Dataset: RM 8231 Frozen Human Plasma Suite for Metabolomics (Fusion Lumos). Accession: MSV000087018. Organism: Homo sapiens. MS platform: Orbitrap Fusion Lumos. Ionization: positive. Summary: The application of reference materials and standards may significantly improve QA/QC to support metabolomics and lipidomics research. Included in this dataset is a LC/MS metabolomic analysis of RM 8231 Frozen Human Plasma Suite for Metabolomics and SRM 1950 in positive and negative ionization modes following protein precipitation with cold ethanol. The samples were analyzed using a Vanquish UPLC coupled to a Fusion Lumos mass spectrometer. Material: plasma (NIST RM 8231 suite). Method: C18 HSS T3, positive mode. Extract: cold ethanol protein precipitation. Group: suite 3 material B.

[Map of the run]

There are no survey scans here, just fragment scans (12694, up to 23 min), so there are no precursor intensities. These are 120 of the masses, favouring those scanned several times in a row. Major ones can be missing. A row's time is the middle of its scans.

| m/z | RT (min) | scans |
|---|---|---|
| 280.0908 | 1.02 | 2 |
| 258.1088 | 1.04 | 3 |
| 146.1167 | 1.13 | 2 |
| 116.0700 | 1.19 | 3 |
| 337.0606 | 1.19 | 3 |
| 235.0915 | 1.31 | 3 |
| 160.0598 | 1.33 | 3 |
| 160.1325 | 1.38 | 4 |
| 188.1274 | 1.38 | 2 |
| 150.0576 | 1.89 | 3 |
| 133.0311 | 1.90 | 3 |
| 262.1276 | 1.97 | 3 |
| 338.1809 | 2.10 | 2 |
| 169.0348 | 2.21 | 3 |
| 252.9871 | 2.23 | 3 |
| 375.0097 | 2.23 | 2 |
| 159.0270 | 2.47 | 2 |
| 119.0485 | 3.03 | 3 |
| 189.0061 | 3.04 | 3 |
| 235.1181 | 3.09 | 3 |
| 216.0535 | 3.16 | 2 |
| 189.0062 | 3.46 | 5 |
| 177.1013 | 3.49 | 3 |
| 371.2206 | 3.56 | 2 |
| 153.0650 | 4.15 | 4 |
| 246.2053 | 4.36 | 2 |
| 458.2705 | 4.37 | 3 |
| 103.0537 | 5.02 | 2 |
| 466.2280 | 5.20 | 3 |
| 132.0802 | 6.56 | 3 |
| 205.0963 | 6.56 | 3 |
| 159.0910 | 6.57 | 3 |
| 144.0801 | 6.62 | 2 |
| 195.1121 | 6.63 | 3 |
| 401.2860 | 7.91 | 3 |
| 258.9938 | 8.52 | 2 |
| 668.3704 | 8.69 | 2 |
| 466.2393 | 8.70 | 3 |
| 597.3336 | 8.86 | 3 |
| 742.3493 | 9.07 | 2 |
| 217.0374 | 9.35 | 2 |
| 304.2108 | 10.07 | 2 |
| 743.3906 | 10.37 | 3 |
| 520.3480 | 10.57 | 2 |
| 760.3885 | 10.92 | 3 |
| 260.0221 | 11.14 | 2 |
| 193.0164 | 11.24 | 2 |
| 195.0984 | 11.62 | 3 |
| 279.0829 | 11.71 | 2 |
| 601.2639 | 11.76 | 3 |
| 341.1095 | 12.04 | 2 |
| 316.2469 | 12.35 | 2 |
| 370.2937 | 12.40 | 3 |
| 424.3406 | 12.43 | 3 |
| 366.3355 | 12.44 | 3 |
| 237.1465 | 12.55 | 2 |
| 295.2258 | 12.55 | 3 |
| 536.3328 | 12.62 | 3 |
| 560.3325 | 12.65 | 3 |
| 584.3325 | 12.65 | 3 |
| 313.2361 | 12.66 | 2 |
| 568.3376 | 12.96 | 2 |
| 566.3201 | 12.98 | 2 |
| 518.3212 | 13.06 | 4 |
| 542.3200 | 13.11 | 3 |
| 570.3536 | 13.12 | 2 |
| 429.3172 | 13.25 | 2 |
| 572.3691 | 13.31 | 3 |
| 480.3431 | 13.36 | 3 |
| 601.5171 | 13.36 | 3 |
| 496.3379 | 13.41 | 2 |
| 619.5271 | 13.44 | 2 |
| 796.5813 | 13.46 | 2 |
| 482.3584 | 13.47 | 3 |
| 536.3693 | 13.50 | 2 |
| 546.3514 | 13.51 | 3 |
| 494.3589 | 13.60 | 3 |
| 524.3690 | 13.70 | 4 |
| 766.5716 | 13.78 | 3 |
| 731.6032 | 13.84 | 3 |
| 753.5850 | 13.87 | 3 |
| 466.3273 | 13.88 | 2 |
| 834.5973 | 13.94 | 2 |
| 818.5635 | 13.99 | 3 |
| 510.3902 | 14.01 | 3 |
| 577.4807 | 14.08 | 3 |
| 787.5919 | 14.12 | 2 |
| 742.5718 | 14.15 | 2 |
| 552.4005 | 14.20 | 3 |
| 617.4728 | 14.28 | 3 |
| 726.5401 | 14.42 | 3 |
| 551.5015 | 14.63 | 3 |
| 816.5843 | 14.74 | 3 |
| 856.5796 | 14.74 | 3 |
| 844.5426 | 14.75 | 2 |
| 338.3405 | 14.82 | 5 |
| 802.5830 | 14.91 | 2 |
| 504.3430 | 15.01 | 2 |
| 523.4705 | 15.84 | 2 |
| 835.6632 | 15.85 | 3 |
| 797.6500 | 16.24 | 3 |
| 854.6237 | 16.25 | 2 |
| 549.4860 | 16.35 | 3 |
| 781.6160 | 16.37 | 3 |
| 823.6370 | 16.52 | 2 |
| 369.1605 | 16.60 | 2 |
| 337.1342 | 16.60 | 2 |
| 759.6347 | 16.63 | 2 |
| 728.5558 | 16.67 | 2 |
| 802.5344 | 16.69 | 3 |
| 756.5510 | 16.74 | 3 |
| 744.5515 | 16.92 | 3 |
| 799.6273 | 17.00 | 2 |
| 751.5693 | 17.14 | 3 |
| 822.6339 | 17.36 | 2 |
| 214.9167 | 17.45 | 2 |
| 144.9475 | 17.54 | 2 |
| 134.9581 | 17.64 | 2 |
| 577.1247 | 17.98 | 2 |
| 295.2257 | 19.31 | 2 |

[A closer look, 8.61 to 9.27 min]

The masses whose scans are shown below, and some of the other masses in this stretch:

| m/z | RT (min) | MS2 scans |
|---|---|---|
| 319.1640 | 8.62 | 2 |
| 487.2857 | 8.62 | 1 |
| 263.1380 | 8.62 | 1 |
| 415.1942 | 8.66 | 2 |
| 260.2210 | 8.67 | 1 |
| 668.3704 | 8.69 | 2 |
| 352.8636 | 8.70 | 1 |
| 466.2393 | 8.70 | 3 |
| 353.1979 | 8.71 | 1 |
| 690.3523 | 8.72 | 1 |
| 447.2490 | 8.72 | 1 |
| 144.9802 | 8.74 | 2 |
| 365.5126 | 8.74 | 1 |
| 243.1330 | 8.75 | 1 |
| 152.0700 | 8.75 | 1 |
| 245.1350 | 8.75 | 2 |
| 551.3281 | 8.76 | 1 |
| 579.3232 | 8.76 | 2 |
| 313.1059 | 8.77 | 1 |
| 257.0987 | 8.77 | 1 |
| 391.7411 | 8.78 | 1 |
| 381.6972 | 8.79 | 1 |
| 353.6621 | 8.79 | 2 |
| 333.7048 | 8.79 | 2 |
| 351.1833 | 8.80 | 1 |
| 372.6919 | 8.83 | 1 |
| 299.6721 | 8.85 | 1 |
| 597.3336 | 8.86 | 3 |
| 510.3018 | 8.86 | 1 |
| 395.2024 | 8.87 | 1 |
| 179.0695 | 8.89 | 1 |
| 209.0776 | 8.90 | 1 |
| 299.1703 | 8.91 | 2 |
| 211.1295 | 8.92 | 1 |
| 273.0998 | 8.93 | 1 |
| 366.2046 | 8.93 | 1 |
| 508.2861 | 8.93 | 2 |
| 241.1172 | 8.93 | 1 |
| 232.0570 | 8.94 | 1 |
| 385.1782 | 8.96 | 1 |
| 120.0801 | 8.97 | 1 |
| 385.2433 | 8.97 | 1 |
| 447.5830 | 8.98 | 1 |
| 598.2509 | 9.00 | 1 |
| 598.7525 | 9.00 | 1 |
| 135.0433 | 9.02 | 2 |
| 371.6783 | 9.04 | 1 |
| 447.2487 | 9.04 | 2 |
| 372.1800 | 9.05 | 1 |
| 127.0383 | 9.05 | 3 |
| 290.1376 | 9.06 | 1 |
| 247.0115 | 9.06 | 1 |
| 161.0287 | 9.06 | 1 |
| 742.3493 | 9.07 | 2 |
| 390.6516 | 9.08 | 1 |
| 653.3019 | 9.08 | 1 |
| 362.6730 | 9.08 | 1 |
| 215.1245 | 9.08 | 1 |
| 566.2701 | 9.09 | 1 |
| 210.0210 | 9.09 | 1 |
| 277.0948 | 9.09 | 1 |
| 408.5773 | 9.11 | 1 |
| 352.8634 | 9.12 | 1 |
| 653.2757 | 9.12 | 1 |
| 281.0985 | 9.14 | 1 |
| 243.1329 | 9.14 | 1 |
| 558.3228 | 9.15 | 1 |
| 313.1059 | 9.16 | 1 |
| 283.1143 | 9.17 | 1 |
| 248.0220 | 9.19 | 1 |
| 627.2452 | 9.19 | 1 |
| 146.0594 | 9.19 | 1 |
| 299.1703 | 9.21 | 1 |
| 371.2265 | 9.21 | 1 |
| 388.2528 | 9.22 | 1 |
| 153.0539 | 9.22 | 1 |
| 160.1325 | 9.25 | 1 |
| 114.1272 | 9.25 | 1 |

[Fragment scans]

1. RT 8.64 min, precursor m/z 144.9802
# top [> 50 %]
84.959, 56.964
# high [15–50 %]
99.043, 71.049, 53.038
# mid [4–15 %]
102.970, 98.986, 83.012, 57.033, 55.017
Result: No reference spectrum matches. No confident formula. Neutral losses: C2H2O to 102.970, C2H4O2 to 84.959. Small ions: 83.012 C4H3O2+.

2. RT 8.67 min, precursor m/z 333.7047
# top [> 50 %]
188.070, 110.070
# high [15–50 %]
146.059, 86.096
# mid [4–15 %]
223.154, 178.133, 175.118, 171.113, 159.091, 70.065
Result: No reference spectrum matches. No confident formula. Small ions: 110.070 C5H8N3+, 86.096 C5H12N+, 70.065 C4H8N+. Commonly read as 110.070 (histidine immonium), 86.096 (leucine or isoleucine immonium), though other structures fit.

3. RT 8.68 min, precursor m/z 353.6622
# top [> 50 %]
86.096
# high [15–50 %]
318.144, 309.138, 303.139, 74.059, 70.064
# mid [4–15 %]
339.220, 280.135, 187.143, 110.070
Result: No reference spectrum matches. No confident formula. Small ions: 110.070 C5H8N3+, 86.096 C5H12N+, 74.059 C3H8NO+, 70.064 C4H8N+. Commonly read as 86.096 (leucine or isoleucine immonium), 70.064 (proline immonium), though other structures fit.

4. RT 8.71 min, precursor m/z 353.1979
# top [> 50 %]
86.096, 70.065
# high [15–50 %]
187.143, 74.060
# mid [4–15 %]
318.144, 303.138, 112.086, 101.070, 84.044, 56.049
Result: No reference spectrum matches. No confident formula. Small ions: 112.086 C5H10N3+, 101.070 C4H9N2O+, 86.096 C5H12N+, 84.044 C4H6NO+, 74.060 C3H8NO+, 70.065 C4H8N+, 56.049 C3H6N+. Commonly read as 86.096 (leucine or isoleucine immonium), 70.065 (proline immonium), though other structures fit.

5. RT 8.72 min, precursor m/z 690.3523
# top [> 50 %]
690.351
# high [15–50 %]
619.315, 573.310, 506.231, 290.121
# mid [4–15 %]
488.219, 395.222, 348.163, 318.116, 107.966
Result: C29H49N9NaO9+; most likely C29H49N9O9 as [M+Na]+. No structure assigned. Confidence 0.89. Likely class: Polypeptides. Another ion of the same compound would help confirm this.
Annotated peaks:
690.351 C29H49N9NaO9+ (precursor)
619.315 C28H43N8O8+
573.310 C27H41N8O6+
395.222 C14H31N6O7+

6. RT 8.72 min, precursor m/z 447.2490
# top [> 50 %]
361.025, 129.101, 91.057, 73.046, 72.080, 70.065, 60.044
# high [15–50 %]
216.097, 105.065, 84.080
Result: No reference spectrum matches. No confident formula. Small ions: 129.101 C6H13N2O+, 105.065 C3H9N2O2+, 84.080 C5H10N+, 72.080 C4H10N+, 70.065 C4H8N+, 60.044 C2H6NO+. Commonly read as 84.080 (lysine or pipecolate immonium), 70.065 (proline immonium), though other structures fit.

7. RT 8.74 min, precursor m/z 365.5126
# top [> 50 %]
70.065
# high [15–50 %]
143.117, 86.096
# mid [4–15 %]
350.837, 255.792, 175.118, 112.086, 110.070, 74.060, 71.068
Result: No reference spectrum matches. No confident formula. Small ions: 143.117 C7H15N2O+, 112.086 C5H10N3+, 110.070 C5H8N3+, 86.096 C5H12N+, 74.060 C3H8NO+, 70.065 C4H8N+. Commonly read as 86.096 (leucine or isoleucine immonium), 70.065 (proline immonium), though other structures fit.

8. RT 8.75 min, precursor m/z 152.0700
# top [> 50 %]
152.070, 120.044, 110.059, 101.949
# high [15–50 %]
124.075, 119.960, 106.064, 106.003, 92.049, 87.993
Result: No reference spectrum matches. No confident formula. Neutral losses: CO to 124.075, CH4O to 120.044, C2H2O to 110.059, C2H4O2 to 92.049. Small ions: 124.075 C7H10NO+, 110.059 C6H8NO+, 106.064 C7H8N+, 92.049 C6H6N+.

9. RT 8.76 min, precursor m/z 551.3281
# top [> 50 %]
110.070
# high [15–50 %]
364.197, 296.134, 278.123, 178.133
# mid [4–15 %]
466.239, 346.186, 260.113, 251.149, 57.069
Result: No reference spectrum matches. No confident formula. Small ions: 110.070 C5H8N3+, 57.069 C4H9+. Commonly read as 110.070 (histidine immonium), though other structures fit.

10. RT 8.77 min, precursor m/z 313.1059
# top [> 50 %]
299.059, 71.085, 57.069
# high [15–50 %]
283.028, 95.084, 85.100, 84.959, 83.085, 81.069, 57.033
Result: Best ion formula, uncertain: C18H17O5+. The call may need more than this one scan. Confidence 0.65.
Chance of each structure for C18H16O5 [M+H]+:
Puerol B, COc1ccc(C2=CC(=O)OC2Cc2ccc(O)cc2)c(O)c1 10%
COc1cc(O)ccc1C1=CC(=O)OC1Cc1ccc(O)cc1 4%
something else 86%
Annotated peaks:
95.084 C7H11+
83.085 C6H11+
81.069 C6H9+
57.069 C4H9+
57.033 C3H5O+

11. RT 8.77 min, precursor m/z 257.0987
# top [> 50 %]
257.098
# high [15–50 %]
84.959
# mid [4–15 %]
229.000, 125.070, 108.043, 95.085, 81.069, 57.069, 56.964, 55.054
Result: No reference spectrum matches. No confident formula. Small ions: 125.070 C6H9N2O+, 108.043 C6H6NO+, 95.085 C7H11+, 81.069 C6H9+, 57.069 C4H9+, 55.054 C4H7+.

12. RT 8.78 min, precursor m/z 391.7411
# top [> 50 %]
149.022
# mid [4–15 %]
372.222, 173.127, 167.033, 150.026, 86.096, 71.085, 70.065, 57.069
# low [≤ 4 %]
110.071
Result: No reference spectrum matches. No confident formula. Small ions: 173.127 C8H17N2O2+, 86.096 C5H12N+, 71.085 C5H11+, 70.065 C4H8N+, 57.069 C4H9+.

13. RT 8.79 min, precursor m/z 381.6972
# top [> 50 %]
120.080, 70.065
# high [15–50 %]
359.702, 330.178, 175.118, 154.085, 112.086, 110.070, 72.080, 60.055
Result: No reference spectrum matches. No confident formula. Small ions: 154.085 C8H12NO2+, 120.080 C8H10N+, 112.086 C5H10N3+, 110.070 C5H8N3+, 72.080 C4H10N+, 70.065 C4H8N+. Commonly read as 120.080 (phenylalanine immonium), 110.070 (histidine immonium), 70.065 (proline immonium), though other structures fit.

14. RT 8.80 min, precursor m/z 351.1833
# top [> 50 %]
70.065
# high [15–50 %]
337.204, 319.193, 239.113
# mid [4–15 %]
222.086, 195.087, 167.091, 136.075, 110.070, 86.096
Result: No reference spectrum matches. No confident formula. Small ions: 167.091 C7H11N4O+, 136.075 C8H10NO+, 110.070 C5H8N3+, 70.065 C4H8N+. Commonly read as 70.065 (proline immonium), though other structures fit.

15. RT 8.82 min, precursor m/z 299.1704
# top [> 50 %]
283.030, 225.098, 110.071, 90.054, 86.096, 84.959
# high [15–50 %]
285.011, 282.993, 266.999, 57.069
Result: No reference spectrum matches. Ranked ion formulas (unconfirmed): C13H23N4O4+, score 0.08. Small ions: 110.071 C5H8N3+, 90.054 C3H8NO2+, 86.096 C5H12N+, 57.069 C4H9+. Commonly read as 110.071 (histidine immonium), 86.096 (leucine or isoleucine immonium), though other structures fit.

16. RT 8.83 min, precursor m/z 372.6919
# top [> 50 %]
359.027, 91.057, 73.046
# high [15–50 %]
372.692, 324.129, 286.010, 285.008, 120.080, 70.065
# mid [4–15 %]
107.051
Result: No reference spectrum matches. No confident formula. Small ions: 120.080 C8H10N+, 70.065 C4H8N+. Commonly read as 120.080 (phenylalanine immonium), 70.065 (proline immonium), though other structures fit.

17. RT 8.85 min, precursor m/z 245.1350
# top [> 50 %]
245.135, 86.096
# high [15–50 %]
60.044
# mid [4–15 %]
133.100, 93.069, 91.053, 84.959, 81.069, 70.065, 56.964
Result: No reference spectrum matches. No confident formula. Small ions: 133.100 C10H13+, 93.069 C7H9+, 91.053 C7H7+, 86.096 C5H12N+, 81.069 C6H9+, 70.065 C4H8N+, 60.044 C2H6NO+. Commonly read as 91.053 (benzyl or tropylium), 86.096 (leucine or isoleucine immonium), 70.065 (proline immonium), though other structures fit.

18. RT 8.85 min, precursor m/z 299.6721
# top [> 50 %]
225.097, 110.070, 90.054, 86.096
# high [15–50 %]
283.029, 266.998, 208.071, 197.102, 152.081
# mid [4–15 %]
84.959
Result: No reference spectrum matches. No confident formula. Small ions: 90.054 C3H8NO2+, 86.096 C5H12N+. Commonly read as 86.096 (leucine or isoleucine immonium), though other structures fit.

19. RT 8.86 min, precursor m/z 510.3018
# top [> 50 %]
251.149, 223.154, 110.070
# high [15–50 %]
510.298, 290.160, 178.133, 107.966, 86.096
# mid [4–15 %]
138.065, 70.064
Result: [M+H]+ of C23H39N7O6; a weak lead is CC(C)CC(NC(=O)CNC(=O)C(CC(C)C)NC(=O)C(N)Cc1cnc[nH]1)C(=O)NC(C)C(=O)O or something close to it. Confidence 0.52. Likely class: Polypeptides.
Chance of each structure for C23H39N7O6 [M+H]+:
CC(C)CC(NC(=O)CNC(=O)C(CC(C)C)NC(=O)C(N)Cc1cnc[nH]1)C(=O)NC(C)C(=O)O 32%
CCC(C)C(NC(=O)C(N)Cc1cnc[nH]1)C(=O)NCC(=O)NC(CC(C)C)C(=O)NC(C)C(=O)O (in silico) 3%
something else 65%
Annotated peaks:
510.298 C23H40N7O6+ (precursor)
290.160 C16H22N2O3+•
251.149 C12H19N4O2+
223.154 C11H19N4O+
178.133 C10H16N3+
138.065 C6H8N3O+
110.070 C5H8N3+
86.096 C5H12N+
70.064 C4H8N+

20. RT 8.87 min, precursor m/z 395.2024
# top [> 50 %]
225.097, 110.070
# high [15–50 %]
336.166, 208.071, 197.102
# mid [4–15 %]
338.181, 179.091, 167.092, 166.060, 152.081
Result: C17H27N6O5+; most likely C17H26N6O5 as [M+H]+. No structure assigned. Confidence 0.74.
Annotated peaks:
225.097 C9H13N4O3+
208.071 C9H10N3O3+
197.102 C8H13N4O2+
179.091 C8H11N4O+
167.092 C7H11N4O+
166.060 C7H8N3O2+
152.081 C7H10N3O+
110.070 C5H8N3+

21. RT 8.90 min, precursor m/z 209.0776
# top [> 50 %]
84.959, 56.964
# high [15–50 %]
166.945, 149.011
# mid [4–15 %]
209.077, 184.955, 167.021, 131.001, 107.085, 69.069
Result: Best ion formula, uncertain: C9H14NaO4+. May be an in-source fragment. Much of the strong signal is not assigned to this ion.

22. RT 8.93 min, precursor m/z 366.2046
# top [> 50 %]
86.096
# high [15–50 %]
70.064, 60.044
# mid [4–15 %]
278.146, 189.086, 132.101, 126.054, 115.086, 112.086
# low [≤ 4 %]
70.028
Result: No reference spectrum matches. Ranked ion formulas (unconfirmed): C15H32N3O5S+, score 0.36. Small ions: 132.101 C6H14NO2+, 115.086 C5H11N2O+, 112.086 C5H10N3+, 86.096 C5H12N+, 70.064 C4H8N+, 60.044 C2H6NO+. Commonly read as 86.096 (leucine or isoleucine immonium), 70.064 (proline immonium), though other structures fit.

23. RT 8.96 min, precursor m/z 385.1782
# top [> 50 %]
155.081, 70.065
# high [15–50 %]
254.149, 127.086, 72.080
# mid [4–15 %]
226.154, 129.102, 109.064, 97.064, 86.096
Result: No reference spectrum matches. Ranked ion formulas (unconfirmed): C18H29N2O5S+, score 0.10. Small ions: 155.081 C7H11N2O2+, 129.102 C6H13N2O+, 127.086 C6H11N2O+, 109.064 C7H9O+, 97.064 C6H9O+, 86.096 C5H12N+, 72.080 C4H10N+, 70.065 C4H8N+. Commonly read as 70.065 (proline immonium), though other structures fit.

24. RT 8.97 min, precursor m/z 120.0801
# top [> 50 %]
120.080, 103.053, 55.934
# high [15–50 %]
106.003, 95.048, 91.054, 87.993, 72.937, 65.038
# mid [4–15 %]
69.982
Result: Composition C8H10N+; not identified further.

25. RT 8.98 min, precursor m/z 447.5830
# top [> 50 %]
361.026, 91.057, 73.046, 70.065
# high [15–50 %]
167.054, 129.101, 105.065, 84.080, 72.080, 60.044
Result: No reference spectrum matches. No confident formula. Small ions: 129.101 C6H13N2O+, 105.065 C3H9N2O2+, 84.080 C5H10N+, 72.080 C4H10N+, 70.065 C4H8N+, 60.044 C2H6NO+. Commonly read as 84.080 (lysine or pipecolate immonium), 70.065 (proline immonium), though other structures fit.

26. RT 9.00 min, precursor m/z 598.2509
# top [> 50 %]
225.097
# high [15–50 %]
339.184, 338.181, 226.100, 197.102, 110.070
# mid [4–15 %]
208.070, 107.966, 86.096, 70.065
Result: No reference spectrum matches. No confident formula. Small ions: 110.070 C5H8N3+, 86.096 C5H12N+, 70.065 C4H8N+. Commonly read as 110.070 (histidine immonium), though other structures fit.

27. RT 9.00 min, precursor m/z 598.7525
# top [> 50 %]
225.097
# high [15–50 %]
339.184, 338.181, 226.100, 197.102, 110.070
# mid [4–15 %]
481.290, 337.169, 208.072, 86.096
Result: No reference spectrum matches. No confident formula. Small ions: 110.070 C5H8N3+, 86.096 C5H12N+. Commonly read as 110.070 (histidine immonium), though other structures fit.

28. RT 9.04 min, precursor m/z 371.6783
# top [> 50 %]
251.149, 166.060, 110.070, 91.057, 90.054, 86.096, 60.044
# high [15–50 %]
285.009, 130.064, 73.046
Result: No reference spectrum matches. No confident formula. Small ions: 130.064 C9H8N+, 110.070 C5H8N3+, 90.054 C3H8NO2+, 86.096 C5H12N+, 60.044 C2H6NO+. Commonly read as 130.064 (indole methylene), 110.070 (histidine immonium), 86.096 (leucine or isoleucine immonium), though other structures fit.

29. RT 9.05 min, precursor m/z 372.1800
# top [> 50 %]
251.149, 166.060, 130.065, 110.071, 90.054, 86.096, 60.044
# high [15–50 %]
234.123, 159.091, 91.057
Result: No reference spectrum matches. No confident formula. Small ions: 159.091 C10H11N2+, 130.065 C9H8N+, 110.071 C5H8N3+, 90.054 C3H8NO2+, 86.096 C5H12N+, 60.044 C2H6NO+. Commonly read as 159.091 (tryptophan immonium), 130.065 (indole methylene), 110.071 (histidine immonium), though other structures fit.

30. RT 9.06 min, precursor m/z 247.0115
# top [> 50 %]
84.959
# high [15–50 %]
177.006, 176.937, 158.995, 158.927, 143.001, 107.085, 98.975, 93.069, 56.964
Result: Likely calcium adduct ion: CaC7H11O7+. Confidence 0.58.

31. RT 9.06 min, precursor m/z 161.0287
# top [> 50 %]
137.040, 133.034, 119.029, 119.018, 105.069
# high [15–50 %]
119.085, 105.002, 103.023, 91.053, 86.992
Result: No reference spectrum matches. No confident formula. Neutral losses: CO to 133.034, C2H2O to 119.018.

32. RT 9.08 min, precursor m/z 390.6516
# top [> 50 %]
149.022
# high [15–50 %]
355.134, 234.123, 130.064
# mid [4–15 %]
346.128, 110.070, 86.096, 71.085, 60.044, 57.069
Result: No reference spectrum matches. No confident formula. Small ions: 130.064 C9H8N+, 110.070 C5H8N3+, 86.096 C5H12N+, 71.085 C5H11+, 60.044 C2H6NO+, 57.069 C4H9+. Commonly read as 130.064 (indole methylene), though other structures fit.

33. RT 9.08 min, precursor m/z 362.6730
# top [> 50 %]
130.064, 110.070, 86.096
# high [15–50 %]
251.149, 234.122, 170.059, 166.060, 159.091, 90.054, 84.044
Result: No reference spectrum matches. No confident formula. Small ions: 159.091 C10H11N2+, 130.064 C9H8N+, 110.070 C5H8N3+, 90.054 C3H8NO2+, 86.096 C5H12N+, 84.044 C4H6NO+. Commonly read as 159.091 (tryptophan immonium), 130.064 (indole methylene), 110.070 (histidine immonium), though other structures fit.

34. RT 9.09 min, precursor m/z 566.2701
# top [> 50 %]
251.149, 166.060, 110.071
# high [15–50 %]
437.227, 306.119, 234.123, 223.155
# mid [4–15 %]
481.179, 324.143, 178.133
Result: Best ion formula, uncertain: C28H36N7O6+. Confidence 0.53.
Annotated peaks:
481.179 C23H25N6O6+ (loss of C5H11N)
437.227 C23H29N6O3+
324.143 C17H18N5O2+
306.119 C15H18N2O5+•
251.149 C12H19N4O2+
234.123 C12H16N3O2+
223.155 C11H19N4O+
178.133 C10H16N3+
166.060 C7H8N3O2+
110.071 C5H8N3+

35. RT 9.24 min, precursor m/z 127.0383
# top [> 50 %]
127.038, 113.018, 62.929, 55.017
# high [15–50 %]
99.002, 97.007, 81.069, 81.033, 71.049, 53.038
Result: Best ion formula, uncertain: C6H7O3+.

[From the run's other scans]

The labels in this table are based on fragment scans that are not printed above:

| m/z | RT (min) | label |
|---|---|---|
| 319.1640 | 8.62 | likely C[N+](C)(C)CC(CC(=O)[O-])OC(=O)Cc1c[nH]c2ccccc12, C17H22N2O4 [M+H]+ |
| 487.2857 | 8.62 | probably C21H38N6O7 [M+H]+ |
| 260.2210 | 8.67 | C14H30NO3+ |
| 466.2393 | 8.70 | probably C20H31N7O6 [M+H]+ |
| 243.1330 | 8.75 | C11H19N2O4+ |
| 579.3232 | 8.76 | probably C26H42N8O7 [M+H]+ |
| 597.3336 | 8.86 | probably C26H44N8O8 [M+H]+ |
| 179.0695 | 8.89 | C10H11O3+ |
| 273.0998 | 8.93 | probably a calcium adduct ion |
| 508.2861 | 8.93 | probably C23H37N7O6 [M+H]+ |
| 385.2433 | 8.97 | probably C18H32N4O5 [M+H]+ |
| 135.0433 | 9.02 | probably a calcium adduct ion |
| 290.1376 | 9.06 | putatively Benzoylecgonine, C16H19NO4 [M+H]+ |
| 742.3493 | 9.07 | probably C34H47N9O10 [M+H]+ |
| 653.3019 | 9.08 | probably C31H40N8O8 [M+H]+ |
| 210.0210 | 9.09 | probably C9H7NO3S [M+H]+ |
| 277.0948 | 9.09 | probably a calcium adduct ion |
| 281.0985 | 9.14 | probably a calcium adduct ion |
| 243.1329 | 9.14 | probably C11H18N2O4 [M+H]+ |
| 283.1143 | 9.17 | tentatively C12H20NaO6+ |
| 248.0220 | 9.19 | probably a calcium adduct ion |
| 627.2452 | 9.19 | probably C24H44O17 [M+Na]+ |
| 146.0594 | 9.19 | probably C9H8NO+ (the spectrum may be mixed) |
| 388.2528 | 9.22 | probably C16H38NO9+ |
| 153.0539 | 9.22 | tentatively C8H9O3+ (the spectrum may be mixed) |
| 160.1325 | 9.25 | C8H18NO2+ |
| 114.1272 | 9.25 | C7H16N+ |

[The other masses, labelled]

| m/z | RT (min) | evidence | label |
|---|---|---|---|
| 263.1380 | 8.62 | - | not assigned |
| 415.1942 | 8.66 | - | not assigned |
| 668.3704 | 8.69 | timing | probably [M+H]+ of the molecule that gives 690.3523 (C29H49N9O9) |
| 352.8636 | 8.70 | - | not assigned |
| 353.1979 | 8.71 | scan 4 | not assigned |
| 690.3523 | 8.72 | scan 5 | probably C29H49N9O9 [M+Na]+ |
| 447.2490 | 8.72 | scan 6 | not assigned |
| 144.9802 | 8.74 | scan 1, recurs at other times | not assigned (perhaps background, or a peak's tail) |
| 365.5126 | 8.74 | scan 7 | not assigned |
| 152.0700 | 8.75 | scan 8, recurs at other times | not assigned (perhaps background, or a peak's tail) |
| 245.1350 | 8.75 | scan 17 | not assigned |
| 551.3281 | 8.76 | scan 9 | not assigned |
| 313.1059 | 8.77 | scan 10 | tentatively C18H17O5+ |
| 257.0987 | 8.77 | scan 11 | not assigned |
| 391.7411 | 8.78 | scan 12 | not assigned |
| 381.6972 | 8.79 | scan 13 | not assigned |
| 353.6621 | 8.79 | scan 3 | not assigned |
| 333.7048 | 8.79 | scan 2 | not assigned |
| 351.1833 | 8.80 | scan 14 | not assigned |
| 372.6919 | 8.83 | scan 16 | not assigned |
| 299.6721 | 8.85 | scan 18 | not assigned |
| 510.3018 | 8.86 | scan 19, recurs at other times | tentatively CC(C)CC(NC(=O)CNC(=O)C(CC(C)C)NC(=O)C(N)Cc1cnc[nH]1)C(=O)NC(C)C(=O)O or an isomer, C23H39N7O6 [M+H]+ (perhaps background, or a peak's tail) |
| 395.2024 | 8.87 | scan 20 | probably C17H26N6O5 [M+H]+ |
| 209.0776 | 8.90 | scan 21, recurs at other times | tentatively C9H14NaO4+ (the spectrum may be mixed) (perhaps background, or a peak's tail) |
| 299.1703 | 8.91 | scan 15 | not assigned |
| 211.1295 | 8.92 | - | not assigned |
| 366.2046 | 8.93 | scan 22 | not assigned |
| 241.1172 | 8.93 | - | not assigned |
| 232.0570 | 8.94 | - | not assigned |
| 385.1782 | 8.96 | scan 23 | not assigned |
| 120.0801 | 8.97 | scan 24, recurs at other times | probably C8H10N+ (perhaps background, or a peak's tail) |
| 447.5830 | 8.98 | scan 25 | not assigned |
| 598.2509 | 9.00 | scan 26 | not assigned |
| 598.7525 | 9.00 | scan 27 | not assigned |
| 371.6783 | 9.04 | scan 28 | not assigned |
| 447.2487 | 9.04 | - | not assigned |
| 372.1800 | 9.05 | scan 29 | not assigned |
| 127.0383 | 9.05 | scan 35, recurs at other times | tentatively C6H7O3+ (perhaps background, or a peak's tail) |
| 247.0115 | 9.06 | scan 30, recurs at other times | probably a calcium adduct ion (perhaps background, or a peak's tail) |
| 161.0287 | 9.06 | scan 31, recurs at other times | not assigned (perhaps background, or a peak's tail) |
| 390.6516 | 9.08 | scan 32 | not assigned |
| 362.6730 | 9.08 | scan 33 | not assigned |
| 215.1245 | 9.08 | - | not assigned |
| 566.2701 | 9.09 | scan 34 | tentatively C28H36N7O6+ |
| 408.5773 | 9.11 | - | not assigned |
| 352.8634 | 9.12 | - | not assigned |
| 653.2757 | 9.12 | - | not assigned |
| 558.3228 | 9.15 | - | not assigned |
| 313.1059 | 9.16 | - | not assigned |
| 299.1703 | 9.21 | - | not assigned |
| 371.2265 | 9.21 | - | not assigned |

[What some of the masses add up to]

- At 8.72 min, 2 masses probably come from one molecule, C29H49N9O9: 690.3523 [M+Na]+ and 668.3704 [M+H]+.